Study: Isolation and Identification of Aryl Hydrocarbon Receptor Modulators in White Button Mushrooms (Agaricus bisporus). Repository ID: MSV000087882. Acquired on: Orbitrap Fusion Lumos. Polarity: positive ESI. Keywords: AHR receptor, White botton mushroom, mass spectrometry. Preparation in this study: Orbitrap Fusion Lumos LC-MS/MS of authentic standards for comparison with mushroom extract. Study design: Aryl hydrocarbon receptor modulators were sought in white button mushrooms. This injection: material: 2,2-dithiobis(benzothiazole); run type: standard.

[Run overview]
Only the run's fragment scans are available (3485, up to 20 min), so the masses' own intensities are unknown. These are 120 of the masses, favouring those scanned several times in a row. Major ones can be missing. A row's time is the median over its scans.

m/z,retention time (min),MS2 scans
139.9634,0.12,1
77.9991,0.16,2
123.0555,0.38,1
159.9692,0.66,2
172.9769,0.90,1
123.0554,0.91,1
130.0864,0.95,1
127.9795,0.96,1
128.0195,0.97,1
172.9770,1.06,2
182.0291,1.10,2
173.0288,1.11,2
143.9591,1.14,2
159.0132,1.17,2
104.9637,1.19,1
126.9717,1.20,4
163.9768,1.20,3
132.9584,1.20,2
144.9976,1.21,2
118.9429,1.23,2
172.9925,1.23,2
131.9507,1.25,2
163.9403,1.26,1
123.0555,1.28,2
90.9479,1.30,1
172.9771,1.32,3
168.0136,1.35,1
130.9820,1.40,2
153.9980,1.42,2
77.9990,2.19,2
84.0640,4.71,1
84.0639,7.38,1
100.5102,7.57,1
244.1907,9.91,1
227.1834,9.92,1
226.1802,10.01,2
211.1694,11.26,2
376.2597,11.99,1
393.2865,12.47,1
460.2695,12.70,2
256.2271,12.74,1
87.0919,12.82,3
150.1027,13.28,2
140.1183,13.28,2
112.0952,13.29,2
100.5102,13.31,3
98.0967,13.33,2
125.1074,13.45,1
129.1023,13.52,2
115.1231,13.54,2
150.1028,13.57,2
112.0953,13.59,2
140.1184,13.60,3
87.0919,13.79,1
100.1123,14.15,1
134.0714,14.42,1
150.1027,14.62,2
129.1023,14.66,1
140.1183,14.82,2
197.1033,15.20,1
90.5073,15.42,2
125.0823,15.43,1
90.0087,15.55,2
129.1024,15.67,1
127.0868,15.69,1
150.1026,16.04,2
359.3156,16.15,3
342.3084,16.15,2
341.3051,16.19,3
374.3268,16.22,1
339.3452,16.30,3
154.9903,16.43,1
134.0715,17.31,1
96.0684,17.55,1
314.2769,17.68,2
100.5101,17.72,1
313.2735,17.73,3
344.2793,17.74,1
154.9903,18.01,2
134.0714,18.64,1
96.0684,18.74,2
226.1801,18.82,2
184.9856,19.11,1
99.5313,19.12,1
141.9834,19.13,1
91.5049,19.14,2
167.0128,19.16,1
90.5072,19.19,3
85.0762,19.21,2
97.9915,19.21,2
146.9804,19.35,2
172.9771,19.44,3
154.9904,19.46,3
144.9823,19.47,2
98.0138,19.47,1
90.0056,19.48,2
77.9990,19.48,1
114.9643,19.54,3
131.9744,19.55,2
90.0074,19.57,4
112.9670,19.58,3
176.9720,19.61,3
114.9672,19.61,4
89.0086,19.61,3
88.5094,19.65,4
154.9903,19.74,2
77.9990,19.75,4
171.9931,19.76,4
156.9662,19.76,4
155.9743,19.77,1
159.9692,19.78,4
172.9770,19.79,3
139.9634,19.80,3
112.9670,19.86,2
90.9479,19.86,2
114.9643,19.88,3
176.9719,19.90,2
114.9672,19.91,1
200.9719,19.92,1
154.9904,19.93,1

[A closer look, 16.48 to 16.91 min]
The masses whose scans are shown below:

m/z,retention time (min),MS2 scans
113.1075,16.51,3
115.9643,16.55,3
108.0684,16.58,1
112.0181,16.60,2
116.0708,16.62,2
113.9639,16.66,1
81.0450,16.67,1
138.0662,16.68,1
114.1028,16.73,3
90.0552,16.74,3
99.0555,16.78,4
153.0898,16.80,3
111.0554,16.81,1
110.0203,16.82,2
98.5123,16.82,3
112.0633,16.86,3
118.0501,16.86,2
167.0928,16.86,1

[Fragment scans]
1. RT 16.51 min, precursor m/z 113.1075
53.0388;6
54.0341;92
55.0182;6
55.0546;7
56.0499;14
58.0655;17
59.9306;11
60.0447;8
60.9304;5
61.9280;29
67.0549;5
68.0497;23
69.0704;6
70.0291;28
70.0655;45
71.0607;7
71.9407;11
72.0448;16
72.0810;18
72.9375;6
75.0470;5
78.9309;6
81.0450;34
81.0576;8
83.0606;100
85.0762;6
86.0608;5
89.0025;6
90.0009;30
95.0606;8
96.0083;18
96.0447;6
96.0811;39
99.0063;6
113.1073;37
Likely formula C6H12N2 ([M+H]+, ion C6H13N2+). Confidence 0.87.
Annotated peaks: m/z 53.0388 C4H5+; m/z 54.0341 C3H4N+; m/z 55.0546 C4H7+; m/z 56.0499 C3H6N+; m/z 58.0655 C3H8N+; m/z 67.0549 C5H7+; m/z 68.0497 C4H6N+; m/z 69.0704 C5H9+; m/z 70.0655 C4H8N+; m/z 71.0607 C3H7N2+; m/z 72.0810 C4H10N+; m/z 83.0606 C4H7N2+; m/z 85.0762 C4H9N2+; m/z 96.0811 C6H10N+; m/z 113.1073 precursor

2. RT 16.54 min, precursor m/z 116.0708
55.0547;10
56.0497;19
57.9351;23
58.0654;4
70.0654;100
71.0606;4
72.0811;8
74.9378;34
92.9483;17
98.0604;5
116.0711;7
[M+H]+ of C5H9NO2, probably Proline, O=C(O)C1CCCN1. Confidence 0.75. Class: Carboxylic acids and derivatives. This scan alone may not settle the call.
Annotated peaks: m/z 55.0547 C4H7+; m/z 56.0497 C3H6N+; m/z 58.0654 C3H8N+; m/z 70.0654 C4H8N+ pyrrolinium (proline/pyrrolidine immonium); m/z 72.0811 C4H10N+; m/z 98.0604 C5H8NO+; m/z 116.0711 precursor
Structure candidates for C5H9NO2 [M+H]+, most likely first: Proline, O=C(O)C1CCCN1, p=75%; 2-(prop-1-enylamino)acetic acid, CC=CNCC(=O)O, p=3%; not listed, p=22%

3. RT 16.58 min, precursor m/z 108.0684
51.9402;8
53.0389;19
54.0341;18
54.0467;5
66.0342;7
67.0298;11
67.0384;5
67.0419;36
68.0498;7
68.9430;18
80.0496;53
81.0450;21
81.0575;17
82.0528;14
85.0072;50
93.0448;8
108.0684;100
Neutral losses: HCN to 81.0575. Fragments with one fitting formula: 93.0448 C5H5N2+, 81.0450 C4H5N2+, 80.0496 C5H6N+, 68.0498 C4H6N+, 67.0298 C3H3N2+, 66.0342 C4H4N+, 54.0341 C3H4N+, 53.0389 C4H5+.

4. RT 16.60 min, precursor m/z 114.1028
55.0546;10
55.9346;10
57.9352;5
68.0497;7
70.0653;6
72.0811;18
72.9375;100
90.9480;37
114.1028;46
Ion formula probably C5H12N3+. Some main peaks are unassigned, so the spectrum may be mixed.

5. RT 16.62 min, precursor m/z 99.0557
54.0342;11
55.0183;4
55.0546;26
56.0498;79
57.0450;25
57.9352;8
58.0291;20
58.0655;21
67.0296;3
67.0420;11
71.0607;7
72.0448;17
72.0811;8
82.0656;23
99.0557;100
Likely formula C4H6N2O ([M+H]+, ion C4H7N2O+). Confidence 0.70.
Annotated peaks: m/z 54.0342 C3H4N+; m/z 55.0183 C3H3O+; m/z 56.0498 C3H6N+; m/z 57.0450 C2H5N2+; m/z 58.0291 C2H4NO+; m/z 67.0296 C3H3N2+; m/z 71.0607 C3H7N2+; m/z 72.0448 C3H6NO+; m/z 99.0557 precursor

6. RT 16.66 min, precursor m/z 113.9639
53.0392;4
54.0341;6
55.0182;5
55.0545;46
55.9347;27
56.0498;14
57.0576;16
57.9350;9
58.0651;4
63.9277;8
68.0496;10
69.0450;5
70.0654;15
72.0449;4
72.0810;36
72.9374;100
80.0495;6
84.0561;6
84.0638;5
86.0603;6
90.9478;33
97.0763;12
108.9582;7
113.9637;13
Reads as iron adduct ion (FeC2H4NO+). Confidence 0.97.

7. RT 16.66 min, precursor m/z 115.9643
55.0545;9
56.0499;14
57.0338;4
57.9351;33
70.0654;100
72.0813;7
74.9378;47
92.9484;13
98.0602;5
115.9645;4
Not annotated.

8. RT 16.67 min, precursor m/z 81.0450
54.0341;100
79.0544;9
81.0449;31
The ion is C4H5N2+. May be an in-source fragment. Confidence 0.94.
Annotated peaks: m/z 54.0341 C3H4N+; m/z 81.0449 precursor

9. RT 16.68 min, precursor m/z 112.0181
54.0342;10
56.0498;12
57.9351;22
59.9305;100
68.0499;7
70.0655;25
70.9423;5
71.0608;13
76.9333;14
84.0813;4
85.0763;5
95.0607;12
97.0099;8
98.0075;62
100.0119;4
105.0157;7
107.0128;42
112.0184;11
Likely inorganic or metal-containing ion. This scan alone may not settle the call. Confidence 0.78.

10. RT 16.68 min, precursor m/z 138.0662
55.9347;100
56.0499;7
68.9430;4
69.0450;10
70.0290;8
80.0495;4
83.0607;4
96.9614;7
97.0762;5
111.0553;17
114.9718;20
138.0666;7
Likely formula C6H7N3O ([M+H]+, ion C6H8N3O+). Some main peaks are unassigned, so the spectrum may be mixed.

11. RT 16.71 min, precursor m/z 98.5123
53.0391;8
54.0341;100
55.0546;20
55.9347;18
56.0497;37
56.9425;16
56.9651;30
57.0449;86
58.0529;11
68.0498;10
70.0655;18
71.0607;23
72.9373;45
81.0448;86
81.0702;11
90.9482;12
No confident match or formula.

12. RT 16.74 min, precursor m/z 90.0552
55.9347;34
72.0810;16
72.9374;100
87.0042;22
The ion is C3H8NO2+. Some main peaks are unassigned, so the spectrum may be mixed.

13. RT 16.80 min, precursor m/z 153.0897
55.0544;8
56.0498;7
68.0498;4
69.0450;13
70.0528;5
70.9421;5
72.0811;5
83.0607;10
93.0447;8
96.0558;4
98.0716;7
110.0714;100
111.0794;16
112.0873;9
Neutral losses: C2H2O to 111.0794. Fragments with one fitting formula: 112.0873 C5H10N3+, 110.0714 C5H8N3+, 98.0716 C4H8N3+, 93.0447 C5H5N2+, 83.0607 C4H7N2+, 55.0544 C4H7+. Often a marker: 110.0714 (histidine immonium); isomers are possible.

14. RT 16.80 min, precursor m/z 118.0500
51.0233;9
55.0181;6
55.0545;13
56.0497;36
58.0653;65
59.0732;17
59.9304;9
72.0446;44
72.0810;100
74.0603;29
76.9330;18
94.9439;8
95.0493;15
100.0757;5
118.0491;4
The ion is C4H8NO3+. Another ion of the same compound would help confirm this. Confidence 0.95.
Annotated peaks: m/z 55.0181 C3H3O+; m/z 56.0497 C3H6N+; m/z 72.0446 C3H6NO+; m/z 74.0603 C3H8NO+; m/z 118.0491 precursor

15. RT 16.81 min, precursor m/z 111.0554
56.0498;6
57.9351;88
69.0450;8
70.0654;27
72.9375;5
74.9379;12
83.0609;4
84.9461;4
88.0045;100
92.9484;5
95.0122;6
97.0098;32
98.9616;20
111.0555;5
Ion formula probably C5H7N2O+. This spectrum alone may not be enough to confirm it. Some main peaks are unassigned, so the spectrum may be mixed.

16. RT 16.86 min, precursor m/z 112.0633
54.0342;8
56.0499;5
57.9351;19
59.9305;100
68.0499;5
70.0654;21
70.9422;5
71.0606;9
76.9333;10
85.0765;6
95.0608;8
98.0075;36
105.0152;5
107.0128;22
Fragments with one fitting formula: 95.0608 C5H7N2+, 71.0606 C3H7N2+, 70.0654 C4H8N+, 54.0342 C3H4N+. Often a marker: 70.0654 (proline immonium); isomers are possible.

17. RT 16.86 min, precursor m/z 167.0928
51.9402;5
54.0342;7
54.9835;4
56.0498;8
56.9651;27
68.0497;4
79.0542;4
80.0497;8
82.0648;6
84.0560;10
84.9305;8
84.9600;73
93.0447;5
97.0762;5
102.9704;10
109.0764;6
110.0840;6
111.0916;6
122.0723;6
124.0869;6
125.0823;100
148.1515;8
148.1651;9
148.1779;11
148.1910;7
Ion formula probably C7H11N4O+. This spectrum alone may not be enough to confirm it. Some main peaks are unassigned, so the spectrum may be mixed.

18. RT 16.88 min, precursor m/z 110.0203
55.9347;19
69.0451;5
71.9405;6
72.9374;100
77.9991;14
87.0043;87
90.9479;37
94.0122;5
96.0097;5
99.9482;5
Likely inorganic or metal-containing ion. Confidence 0.80.

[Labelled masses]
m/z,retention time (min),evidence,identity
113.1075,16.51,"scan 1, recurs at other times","probably C6H12N2 [M+H]+ (perhaps background, or a peak's tail)"
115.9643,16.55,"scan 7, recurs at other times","unassigned (perhaps background, or a peak's tail)"
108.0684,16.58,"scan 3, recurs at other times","unassigned (perhaps background, or a peak's tail)"
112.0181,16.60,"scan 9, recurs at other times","probably an inorganic or metal-containing ion (perhaps background, or a peak's tail)"
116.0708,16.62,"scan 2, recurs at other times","likely Proline, C5H9NO2 [M+H]+ (perhaps background, or a peak's tail)"
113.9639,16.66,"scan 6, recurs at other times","probably an iron adduct ion (perhaps background, or a peak's tail)"
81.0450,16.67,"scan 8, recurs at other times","probably C4H5N2+ (perhaps background, or a peak's tail)"
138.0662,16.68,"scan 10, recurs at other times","probably C6H7N3O [M+H]+ (the spectrum may be mixed) (perhaps background, or a peak's tail)"
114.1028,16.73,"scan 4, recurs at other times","tentatively C5H12N3+ (the spectrum may be mixed) (perhaps background, or a peak's tail)"
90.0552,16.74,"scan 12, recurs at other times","probably C3H8NO2+ (the spectrum may be mixed) (perhaps background, or a peak's tail)"
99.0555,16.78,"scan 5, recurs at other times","probably C4H6N2O [M+H]+ (perhaps background, or a peak's tail)"
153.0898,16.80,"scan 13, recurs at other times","unassigned (perhaps background, or a peak's tail)"
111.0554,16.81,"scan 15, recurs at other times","tentatively C5H7N2O+ (the spectrum may be mixed) (perhaps background, or a peak's tail)"
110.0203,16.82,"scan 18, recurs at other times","probably an inorganic or metal-containing ion (perhaps background, or a peak's tail)"
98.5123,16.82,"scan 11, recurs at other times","unassigned (perhaps background, or a peak's tail)"
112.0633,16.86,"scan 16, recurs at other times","unassigned (perhaps background, or a peak's tail)"
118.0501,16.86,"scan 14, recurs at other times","probably C4H8NO3+ (perhaps background, or a peak's tail)"
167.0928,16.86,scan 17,tentatively C7H11N4O+ (the spectrum may be mixed)